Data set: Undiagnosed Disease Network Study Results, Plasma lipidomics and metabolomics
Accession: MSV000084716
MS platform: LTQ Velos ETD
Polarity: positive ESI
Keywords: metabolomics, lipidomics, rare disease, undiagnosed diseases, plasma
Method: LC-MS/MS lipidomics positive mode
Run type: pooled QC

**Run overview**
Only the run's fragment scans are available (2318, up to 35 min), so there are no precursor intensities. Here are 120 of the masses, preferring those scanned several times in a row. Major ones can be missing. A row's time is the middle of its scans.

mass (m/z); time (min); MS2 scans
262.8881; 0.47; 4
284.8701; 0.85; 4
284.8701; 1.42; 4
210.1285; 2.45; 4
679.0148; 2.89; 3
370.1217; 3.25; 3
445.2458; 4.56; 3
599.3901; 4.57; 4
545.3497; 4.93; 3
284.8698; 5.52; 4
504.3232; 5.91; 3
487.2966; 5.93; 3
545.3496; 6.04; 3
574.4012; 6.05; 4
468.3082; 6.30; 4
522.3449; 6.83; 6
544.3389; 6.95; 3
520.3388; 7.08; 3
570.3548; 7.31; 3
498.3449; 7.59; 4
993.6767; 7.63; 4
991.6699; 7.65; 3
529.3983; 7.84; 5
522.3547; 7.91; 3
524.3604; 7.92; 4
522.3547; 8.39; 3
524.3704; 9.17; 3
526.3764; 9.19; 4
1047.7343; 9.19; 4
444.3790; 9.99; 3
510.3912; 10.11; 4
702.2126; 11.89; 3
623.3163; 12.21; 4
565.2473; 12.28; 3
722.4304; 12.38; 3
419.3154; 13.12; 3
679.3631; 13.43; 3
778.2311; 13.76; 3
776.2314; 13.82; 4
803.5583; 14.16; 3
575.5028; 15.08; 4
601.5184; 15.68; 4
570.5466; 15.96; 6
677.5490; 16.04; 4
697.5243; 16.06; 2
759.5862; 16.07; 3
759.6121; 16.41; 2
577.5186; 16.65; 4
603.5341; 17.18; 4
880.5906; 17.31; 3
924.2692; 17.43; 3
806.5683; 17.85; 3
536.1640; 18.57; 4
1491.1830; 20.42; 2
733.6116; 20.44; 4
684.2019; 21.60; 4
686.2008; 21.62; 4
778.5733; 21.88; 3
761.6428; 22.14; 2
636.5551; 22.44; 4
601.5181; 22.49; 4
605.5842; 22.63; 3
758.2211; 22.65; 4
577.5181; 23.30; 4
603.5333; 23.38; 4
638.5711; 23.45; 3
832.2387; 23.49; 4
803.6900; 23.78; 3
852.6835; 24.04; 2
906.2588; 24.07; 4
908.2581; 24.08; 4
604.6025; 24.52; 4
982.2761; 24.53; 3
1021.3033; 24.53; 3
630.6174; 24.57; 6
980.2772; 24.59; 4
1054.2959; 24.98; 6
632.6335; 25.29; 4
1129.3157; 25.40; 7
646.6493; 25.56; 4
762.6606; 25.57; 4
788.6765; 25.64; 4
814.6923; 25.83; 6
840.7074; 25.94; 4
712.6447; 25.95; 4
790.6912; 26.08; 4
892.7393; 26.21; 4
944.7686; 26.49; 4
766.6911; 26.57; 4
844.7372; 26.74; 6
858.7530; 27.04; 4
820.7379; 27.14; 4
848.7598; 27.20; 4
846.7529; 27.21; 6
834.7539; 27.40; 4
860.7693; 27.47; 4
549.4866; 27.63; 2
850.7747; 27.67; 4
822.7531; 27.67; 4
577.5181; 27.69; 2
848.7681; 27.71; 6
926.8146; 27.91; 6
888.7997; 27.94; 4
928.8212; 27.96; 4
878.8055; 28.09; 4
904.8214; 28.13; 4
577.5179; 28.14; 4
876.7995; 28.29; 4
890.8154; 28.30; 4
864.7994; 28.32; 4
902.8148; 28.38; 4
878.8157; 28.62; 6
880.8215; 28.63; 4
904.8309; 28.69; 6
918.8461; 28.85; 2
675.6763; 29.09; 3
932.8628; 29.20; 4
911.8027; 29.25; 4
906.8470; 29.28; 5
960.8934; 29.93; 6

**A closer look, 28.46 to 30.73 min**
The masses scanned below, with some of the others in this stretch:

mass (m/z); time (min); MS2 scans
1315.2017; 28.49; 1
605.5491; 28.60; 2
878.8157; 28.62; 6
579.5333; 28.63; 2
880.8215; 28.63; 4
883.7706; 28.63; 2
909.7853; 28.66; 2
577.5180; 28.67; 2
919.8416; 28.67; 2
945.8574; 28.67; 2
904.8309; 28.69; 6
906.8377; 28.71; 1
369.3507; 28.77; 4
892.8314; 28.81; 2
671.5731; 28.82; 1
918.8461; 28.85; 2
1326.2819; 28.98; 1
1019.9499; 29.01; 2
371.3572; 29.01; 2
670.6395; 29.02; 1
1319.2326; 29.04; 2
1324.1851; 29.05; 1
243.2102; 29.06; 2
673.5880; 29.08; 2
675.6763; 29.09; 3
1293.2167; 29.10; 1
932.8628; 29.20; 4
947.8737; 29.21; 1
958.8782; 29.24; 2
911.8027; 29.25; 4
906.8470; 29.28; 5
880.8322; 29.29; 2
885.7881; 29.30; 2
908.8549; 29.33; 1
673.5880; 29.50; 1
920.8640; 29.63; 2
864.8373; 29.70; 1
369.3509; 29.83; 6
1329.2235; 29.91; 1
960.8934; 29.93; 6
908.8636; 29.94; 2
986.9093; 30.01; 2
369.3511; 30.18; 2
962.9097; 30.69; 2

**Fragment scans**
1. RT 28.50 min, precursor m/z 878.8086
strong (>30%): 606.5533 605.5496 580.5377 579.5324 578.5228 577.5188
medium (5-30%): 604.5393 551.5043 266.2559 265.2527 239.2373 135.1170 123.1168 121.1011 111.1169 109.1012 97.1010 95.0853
Ion formula probably C55H106NO6+.

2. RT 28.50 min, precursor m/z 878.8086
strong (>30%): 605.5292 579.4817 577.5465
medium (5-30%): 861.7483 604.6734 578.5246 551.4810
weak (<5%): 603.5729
Ion formula probably C55H106NO6+. The selected precursor is its M+2 isotope peak.

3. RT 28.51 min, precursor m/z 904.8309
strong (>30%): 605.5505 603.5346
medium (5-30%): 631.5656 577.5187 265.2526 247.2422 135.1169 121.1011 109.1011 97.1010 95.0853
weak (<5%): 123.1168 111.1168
[M+NH4]+ of TG 54:2, C57H106O6 (rule-based lipid annotation).
Peaks: 631.5656 = C41H75O4+; 605.5505 = C39H73O4+; 603.5346 = C39H71O4+; 577.5187 = C37H69O4+; 265.2526 = C18H33O+; 247.2422 = C18H31+; 135.1169 = C10H15+; 123.1168 = C9H15+; 121.1011 = C9H13+; 111.1168 = C8H15+; 109.1011 = C8H13+; 97.1010 = C7H13+; 95.0853 = C7H11+

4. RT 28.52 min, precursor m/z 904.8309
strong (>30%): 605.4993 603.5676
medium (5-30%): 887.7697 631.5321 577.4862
Ion formula probably C57H110NO6+. Confidence 0.86.
Peaks: 605.4993 = C37H67NO5+•

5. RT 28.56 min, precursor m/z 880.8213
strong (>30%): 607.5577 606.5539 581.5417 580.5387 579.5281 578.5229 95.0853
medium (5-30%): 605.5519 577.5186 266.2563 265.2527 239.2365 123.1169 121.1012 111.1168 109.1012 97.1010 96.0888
The ion is C55H108NO6+. The selected precursor is its M+2 isotope peak.

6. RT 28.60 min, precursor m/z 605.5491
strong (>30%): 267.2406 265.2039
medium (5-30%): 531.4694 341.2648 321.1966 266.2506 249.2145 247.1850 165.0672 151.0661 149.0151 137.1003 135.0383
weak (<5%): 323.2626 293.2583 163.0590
The ion is C39H73O4+. This scan alone may not settle the call. Much of the strong signal is not assigned to this ion.

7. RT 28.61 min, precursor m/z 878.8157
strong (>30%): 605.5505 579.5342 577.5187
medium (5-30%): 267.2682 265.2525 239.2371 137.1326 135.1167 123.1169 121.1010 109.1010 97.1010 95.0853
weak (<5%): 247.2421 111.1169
Level 3: TG 52:1 | C55H104O6 | [M+NH4]+.
Peaks: 605.5505 = C39H73O4+; 579.5342 = C37H71O4+; 577.5187 = C37H69O4+; 267.2682 = C18H35O+; 265.2525 = C18H33O+; 247.2421 = C18H31+; 239.2371 = C16H31O+; 137.1326 = C10H17+; 135.1167 = C10H15+; 123.1169 = C9H15+; 121.1010 = C9H13+; 111.1169 = C8H15+; 109.1010 = C8H13+; 97.1010 = C7H13+; 95.0853 = C7H11+

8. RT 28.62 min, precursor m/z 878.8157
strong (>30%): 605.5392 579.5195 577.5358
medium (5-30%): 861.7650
The ion is C55H108NO6+. This scan alone may not settle the call.

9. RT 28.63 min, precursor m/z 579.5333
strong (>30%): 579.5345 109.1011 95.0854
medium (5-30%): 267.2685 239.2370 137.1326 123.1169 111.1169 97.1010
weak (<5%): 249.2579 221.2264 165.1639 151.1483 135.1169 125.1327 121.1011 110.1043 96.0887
Ion formula probably C37H71O4+.
Peaks: 579.5345 = precursor; 267.2685 = C18H35O+; 249.2579 = C18H33+; 239.2370 = C16H31O+; 221.2264 = C16H29+; 165.1639 = C12H21+; 151.1483 = C11H19+; 137.1326 = C10H17+; 135.1169 = C10H15+; 125.1327 = C9H17+; 123.1169 = C9H15+; 121.1011 = C9H13+; 111.1169 = C8H15+; 109.1011 = C8H13+; 97.1010 = C7H13+; 95.0854 = C7H11+

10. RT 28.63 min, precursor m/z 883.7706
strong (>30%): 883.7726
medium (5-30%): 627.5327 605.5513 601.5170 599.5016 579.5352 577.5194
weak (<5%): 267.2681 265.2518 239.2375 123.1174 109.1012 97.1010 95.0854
Appears at about the same time as scan 7, and together they fit one molecule, C55H104O6, as [M+NH4]+ there and [M+Na]+ here. That would make the ion C55H104NaO6+.
Peaks: 883.7726 = precursor; 627.5327 = C39H72NaO4+; 605.5513 = C39H73O4+; 599.5016 = C37H68NaO4+; 267.2681 = C18H35O+; 265.2518 = C18H33O+; 239.2375 = C16H31O+; 123.1174 = C9H15+; 109.1012 = C8H13+; 97.1010 = C7H13+; 95.0854 = C7H11+

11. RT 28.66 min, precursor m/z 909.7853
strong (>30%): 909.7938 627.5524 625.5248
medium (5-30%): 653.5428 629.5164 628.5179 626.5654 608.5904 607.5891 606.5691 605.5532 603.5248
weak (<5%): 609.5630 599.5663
Appears at about the same time as scan 3, and together they fit one molecule, C57H106O6, as [M+NH4]+ there and [M+Na]+ here. The ion is then C57H106NaO6+.

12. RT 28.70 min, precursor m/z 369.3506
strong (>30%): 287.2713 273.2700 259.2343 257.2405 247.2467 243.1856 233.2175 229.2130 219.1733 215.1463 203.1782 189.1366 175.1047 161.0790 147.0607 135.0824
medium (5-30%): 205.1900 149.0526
Ion formula probably C27H45+. This scan alone may not settle the call. Much of the strong signal is not assigned to this ion.

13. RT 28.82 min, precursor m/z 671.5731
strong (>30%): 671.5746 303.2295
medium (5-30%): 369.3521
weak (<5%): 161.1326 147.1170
Level 3: C45H76O2 | [M+Na]+ | CE 18:2 or isomer.
Peaks: 671.5746 = precursor; 369.3521 = C27H45+; 303.2295 = C18H32NaO2+; 161.1326 = C12H17+

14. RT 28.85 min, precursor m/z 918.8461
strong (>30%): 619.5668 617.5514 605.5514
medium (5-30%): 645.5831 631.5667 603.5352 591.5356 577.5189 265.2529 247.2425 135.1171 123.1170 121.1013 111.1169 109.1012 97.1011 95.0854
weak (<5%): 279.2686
Level 3: TG 55:2 | C58H108O6 | [M+NH4]+.
Peaks: 645.5831 = C42H77O4+; 631.5667 = C41H75O4+; 619.5668 = C40H75O4+; 617.5514 = C40H73O4+; 605.5514 = C39H73O4+; 603.5352 = C39H71O4+; 591.5356 = C38H71O4+; 577.5189 = C37H69O4+; 279.2686 = C19H35O+; 265.2529 = C18H33O+; 247.2425 = C18H31+; 135.1171 = C10H15+; 123.1170 = C9H15+; 121.1013 = C9H13+; 111.1169 = C8H15+; 109.1012 = C8H13+; 97.1011 = C7H13+; 95.0854 = C7H11+

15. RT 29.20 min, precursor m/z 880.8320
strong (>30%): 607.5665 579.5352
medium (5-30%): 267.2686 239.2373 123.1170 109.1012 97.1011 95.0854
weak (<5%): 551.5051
Lipid: TG 52:0 (C55H106O6, [M+NH4]+).
Peaks: 607.5665 = C39H75O4+; 579.5352 = C37H71O4+; 551.5051 = C35H67O4+; 267.2686 = C18H35O+; 239.2373 = C16H31O+; 123.1170 = C9H15+; 109.1012 = C8H13+; 97.1011 = C7H13+; 95.0854 = C7H11+

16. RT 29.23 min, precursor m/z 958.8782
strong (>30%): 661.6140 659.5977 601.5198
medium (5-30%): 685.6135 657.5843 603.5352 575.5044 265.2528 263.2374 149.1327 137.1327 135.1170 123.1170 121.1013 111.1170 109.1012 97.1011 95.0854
Lipid: TG 58:3 (C61H112O6, [M+NH4]+).
Peaks: 685.6135 = C45H81O4+; 661.6140 = C43H81O4+; 659.5977 = C43H79O4+; 657.5843 = C43H77O4+; 603.5352 = C39H71O4+; 601.5198 = C39H69O4+; 575.5044 = C37H67O4+; 265.2528 = C18H33O+; 263.2374 = C18H31O+; 149.1327 = C11H17+; 137.1327 = C10H17+; 135.1170 = C10H15+; 123.1170 = C9H15+; 121.1013 = C9H13+; 111.1170 = C8H15+; 109.1012 = C8H13+; 97.1011 = C7H13+; 95.0854 = C7H11+

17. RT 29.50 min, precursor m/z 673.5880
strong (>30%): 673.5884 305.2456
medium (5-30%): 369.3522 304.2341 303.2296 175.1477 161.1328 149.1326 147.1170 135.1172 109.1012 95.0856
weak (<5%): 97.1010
Likely formula C45H78O2 ([M+Na]+, ion C45H78NaO2+). Confidence 0.96. Likely class: Steroids and steroid derivatives.
Peaks: 673.5884 = precursor; 369.3522 = C27H45+; 305.2456 = C18H34NaO2+; 303.2296 = C18H32NaO2+; 175.1477 = C13H19+; 161.1328 = C12H17+; 149.1326 = C11H17+; 147.1170 = C11H15+; 135.1172 = C10H15+; 109.1012 = C8H13+; 97.1010 = C7H13+; 95.0856 = C7H11+

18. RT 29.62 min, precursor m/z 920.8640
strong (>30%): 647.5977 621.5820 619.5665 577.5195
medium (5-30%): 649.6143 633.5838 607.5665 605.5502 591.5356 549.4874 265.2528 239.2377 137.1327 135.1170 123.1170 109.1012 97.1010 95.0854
[M+NH4]+ of TG 55:1, C58H110O6 (rule-based lipid annotation).
Peaks: 649.6143 = C42H81O4+; 647.5977 = C42H79O4+; 633.5838 = C41H77O4+; 621.5820 = C40H77O4+; 619.5665 = C40H75O4+; 607.5665 = C39H75O4+; 605.5502 = C39H73O4+; 591.5356 = C38H71O4+; 577.5195 = C37H69O4+; 549.4874 = C35H65O4+; 265.2528 = C18H33O+; 239.2377 = C16H31O+; 137.1327 = C10H17+; 135.1170 = C10H15+; 123.1170 = C9H15+; 109.1012 = C8H13+; 97.1010 = C7H13+; 95.0854 = C7H11+

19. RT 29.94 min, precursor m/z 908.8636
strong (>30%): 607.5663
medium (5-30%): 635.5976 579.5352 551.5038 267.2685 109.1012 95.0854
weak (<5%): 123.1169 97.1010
Level 3: TG 54:0 | C57H110O6 | [M+NH4]+.
Peaks: 635.5976 = C41H79O4+; 607.5663 = C39H75O4+; 579.5352 = C37H71O4+; 551.5038 = C35H67O4+; 267.2685 = C18H35O+; 123.1169 = C9H15+; 109.1012 = C8H13+; 97.1010 = C7H13+; 95.0854 = C7H11+

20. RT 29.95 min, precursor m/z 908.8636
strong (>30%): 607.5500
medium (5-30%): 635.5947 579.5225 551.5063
[M+NH4]+ of TG 54:0, C57H110O6 (rule-based lipid annotation).

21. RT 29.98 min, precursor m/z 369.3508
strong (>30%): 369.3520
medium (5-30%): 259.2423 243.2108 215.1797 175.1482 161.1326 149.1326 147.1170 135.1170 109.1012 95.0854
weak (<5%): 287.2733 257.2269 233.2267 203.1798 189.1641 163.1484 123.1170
The ion is C27H45+. Confidence 1.00. Likely class: Steroids and steroid derivatives.
Peaks: 369.3520 = precursor; 287.2733 = C21H35+; 259.2423 = C19H31+; 257.2269 = C19H29+; 243.2108 = C18H27+; 233.2267 = C17H29+; 215.1797 = C16H23+; 203.1798 = C15H23+; 189.1641 = C14H21+; 175.1482 = C13H19+; 163.1484 = C12H19+; 161.1326 = C12H17+; 149.1326 = C11H17+; 147.1170 = C11H15+; 135.1170 = C10H15+; 123.1170 = C9H15+; 109.1012 = C8H13+; 95.0854 = C7H11+

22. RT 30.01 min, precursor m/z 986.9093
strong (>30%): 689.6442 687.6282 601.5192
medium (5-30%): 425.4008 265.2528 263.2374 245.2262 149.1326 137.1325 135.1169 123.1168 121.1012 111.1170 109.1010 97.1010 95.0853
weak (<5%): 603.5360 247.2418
[M+NH4]+ of TG 60:3, C63H116O6 (rule-based lipid annotation).
Peaks: 689.6442 = C45H85O4+; 687.6282 = C45H83O4+; 603.5360 = C39H71O4+; 601.5192 = C39H69O4+; 425.4008 = C27H53O3+; 265.2528 = C18H33O+; 263.2374 = C18H31O+; 247.2418 = C18H31+; 245.2262 = C18H29+; 149.1326 = C11H17+; 137.1325 = C10H17+; 135.1169 = C10H15+; 123.1168 = C9H15+; 121.1012 = C9H13+; 111.1170 = C8H15+; 109.1010 = C8H13+; 97.1010 = C7H13+; 95.0853 = C7H11+

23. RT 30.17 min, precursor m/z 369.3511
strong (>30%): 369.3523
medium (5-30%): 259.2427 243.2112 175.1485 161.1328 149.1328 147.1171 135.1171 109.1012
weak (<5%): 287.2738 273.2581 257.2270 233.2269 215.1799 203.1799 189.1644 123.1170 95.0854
The ion is C27H45+. Confidence 1.00. Likely class: Steroids and steroid derivatives.
Peaks: 369.3523 = precursor; 287.2738 = C21H35+; 273.2581 = C20H33+; 259.2427 = C19H31+; 257.2270 = C19H29+; 243.2112 = C18H27+; 233.2269 = C17H29+; 215.1799 = C16H23+; 203.1799 = C15H23+; 189.1644 = C14H21+; 175.1485 = C13H19+; 161.1328 = C12H17+; 149.1328 = C11H17+; 147.1171 = C11H15+; 135.1171 = C10H15+; 123.1170 = C9H15+; 109.1012 = C8H13+; 95.0854 = C7H11+

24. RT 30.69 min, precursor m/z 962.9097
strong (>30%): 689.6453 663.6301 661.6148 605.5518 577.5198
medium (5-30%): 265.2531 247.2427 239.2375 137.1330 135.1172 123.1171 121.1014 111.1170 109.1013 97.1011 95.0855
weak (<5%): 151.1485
Lipid: TG 58:1 (C61H116O6, [M+NH4]+).
Peaks: 689.6453 = C45H85O4+; 663.6301 = C43H83O4+; 661.6148 = C43H81O4+; 605.5518 = C39H73O4+; 577.5198 = C37H69O4+; 265.2531 = C18H33O+; 247.2427 = C18H31+; 239.2375 = C16H31O+; 151.1485 = C11H19+; 137.1330 = C10H17+; 135.1172 = C10H15+; 123.1171 = C9H15+; 121.1014 = C9H13+; 111.1170 = C8H15+; 109.1013 = C8H13+; 97.1011 = C7H13+; 95.0855 = C7H11+

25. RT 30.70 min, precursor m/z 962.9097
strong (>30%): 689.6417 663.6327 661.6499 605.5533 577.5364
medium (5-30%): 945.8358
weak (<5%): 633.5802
Level 3: TG 58:1 | C61H116O6 | [M+NH4]+.
Peaks: 661.6499 = C44H85O3+; 633.5802 = C41H77O4+; 605.5533 = C39H73O4+

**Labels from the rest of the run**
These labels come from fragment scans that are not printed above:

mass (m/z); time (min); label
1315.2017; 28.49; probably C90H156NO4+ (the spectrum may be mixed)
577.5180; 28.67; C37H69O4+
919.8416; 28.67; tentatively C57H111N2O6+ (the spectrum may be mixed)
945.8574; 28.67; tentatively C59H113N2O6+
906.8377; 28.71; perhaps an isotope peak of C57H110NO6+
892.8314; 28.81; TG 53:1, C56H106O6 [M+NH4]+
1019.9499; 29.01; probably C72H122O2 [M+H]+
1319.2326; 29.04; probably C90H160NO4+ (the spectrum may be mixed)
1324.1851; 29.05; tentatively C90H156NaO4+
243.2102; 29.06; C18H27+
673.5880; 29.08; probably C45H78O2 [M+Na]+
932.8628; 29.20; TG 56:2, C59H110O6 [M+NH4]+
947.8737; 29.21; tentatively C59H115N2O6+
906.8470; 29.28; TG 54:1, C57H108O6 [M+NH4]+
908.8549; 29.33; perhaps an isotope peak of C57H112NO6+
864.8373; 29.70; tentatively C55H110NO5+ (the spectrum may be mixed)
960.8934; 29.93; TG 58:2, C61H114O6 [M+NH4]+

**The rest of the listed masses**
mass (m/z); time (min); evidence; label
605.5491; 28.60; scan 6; probably C39H73O4+ (the spectrum may be mixed)
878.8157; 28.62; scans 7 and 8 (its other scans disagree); TG 52:1, C55H104O6 [M+NH4]+
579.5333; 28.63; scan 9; tentatively C37H71O4+
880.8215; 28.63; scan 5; perhaps an isotope peak of C55H108NO6+
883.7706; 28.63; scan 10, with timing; probably [M+Na]+ of the molecule that gives 878.8157 (TG 52:1)
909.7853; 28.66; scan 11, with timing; probably [M+Na]+ of the molecule that gives 904.8309 (TG 54:2)
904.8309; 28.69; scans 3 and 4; TG 54:2, C57H106O6 [M+NH4]+
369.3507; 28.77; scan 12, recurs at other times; tentatively C27H45+ (the spectrum may be mixed) (perhaps background, or a peak's tail)
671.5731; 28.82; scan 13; tentatively CE 18:2 or an isomer, C45H76O2 [M+Na]+
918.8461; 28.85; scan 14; TG 55:2, C58H108O6 [M+NH4]+
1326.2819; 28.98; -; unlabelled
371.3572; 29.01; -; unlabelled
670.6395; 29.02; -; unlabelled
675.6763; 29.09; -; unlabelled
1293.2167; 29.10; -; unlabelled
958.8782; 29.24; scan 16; TG 58:3, C61H112O6 [M+NH4]+
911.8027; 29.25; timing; probably [M+Na]+ of the molecule that gives 906.8470 (TG 54:1)
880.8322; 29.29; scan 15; TG 52:0, C55H106O6 [M+NH4]+
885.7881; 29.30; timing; probably [M+Na]+ of the molecule that gives 880.8322 (TG 52:0)
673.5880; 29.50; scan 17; probably C45H78O2 [M+Na]+
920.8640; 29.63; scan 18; TG 55:1, C58H110O6 [M+NH4]+
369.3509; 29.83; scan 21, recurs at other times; C27H45+ (perhaps background, or a peak's tail)
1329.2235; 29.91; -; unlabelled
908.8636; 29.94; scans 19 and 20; TG 54:0, C57H110O6 [M+NH4]+
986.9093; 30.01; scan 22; TG 60:3, C63H116O6 [M+NH4]+
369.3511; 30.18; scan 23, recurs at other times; C27H45+ (perhaps background, or a peak's tail)
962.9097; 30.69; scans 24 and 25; TG 58:1, C61H116O6 [M+NH4]+

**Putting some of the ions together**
- At 28.62 min, 2 masses probably come from one molecule, TG 52:1 (C55H104O6): 878.8157 [M+NH4]+ and 883.7706 [M+Na]+.
- At 28.69 min, 2 masses probably come from one molecule, TG 54:2 (C57H106O6): 904.8309 [M+NH4]+ and 909.7853 [M+Na]+.
- At 29.28 min, 2 masses probably come from one molecule, TG 54:1 (C57H108O6): 906.8470 [M+NH4]+ and 911.8027 [M+Na]+.
- At 29.29 min, 2 masses probably come from one molecule, TG 52:0 (C55H106O6): 880.8322 [M+NH4]+ and 885.7881 [M+Na]+.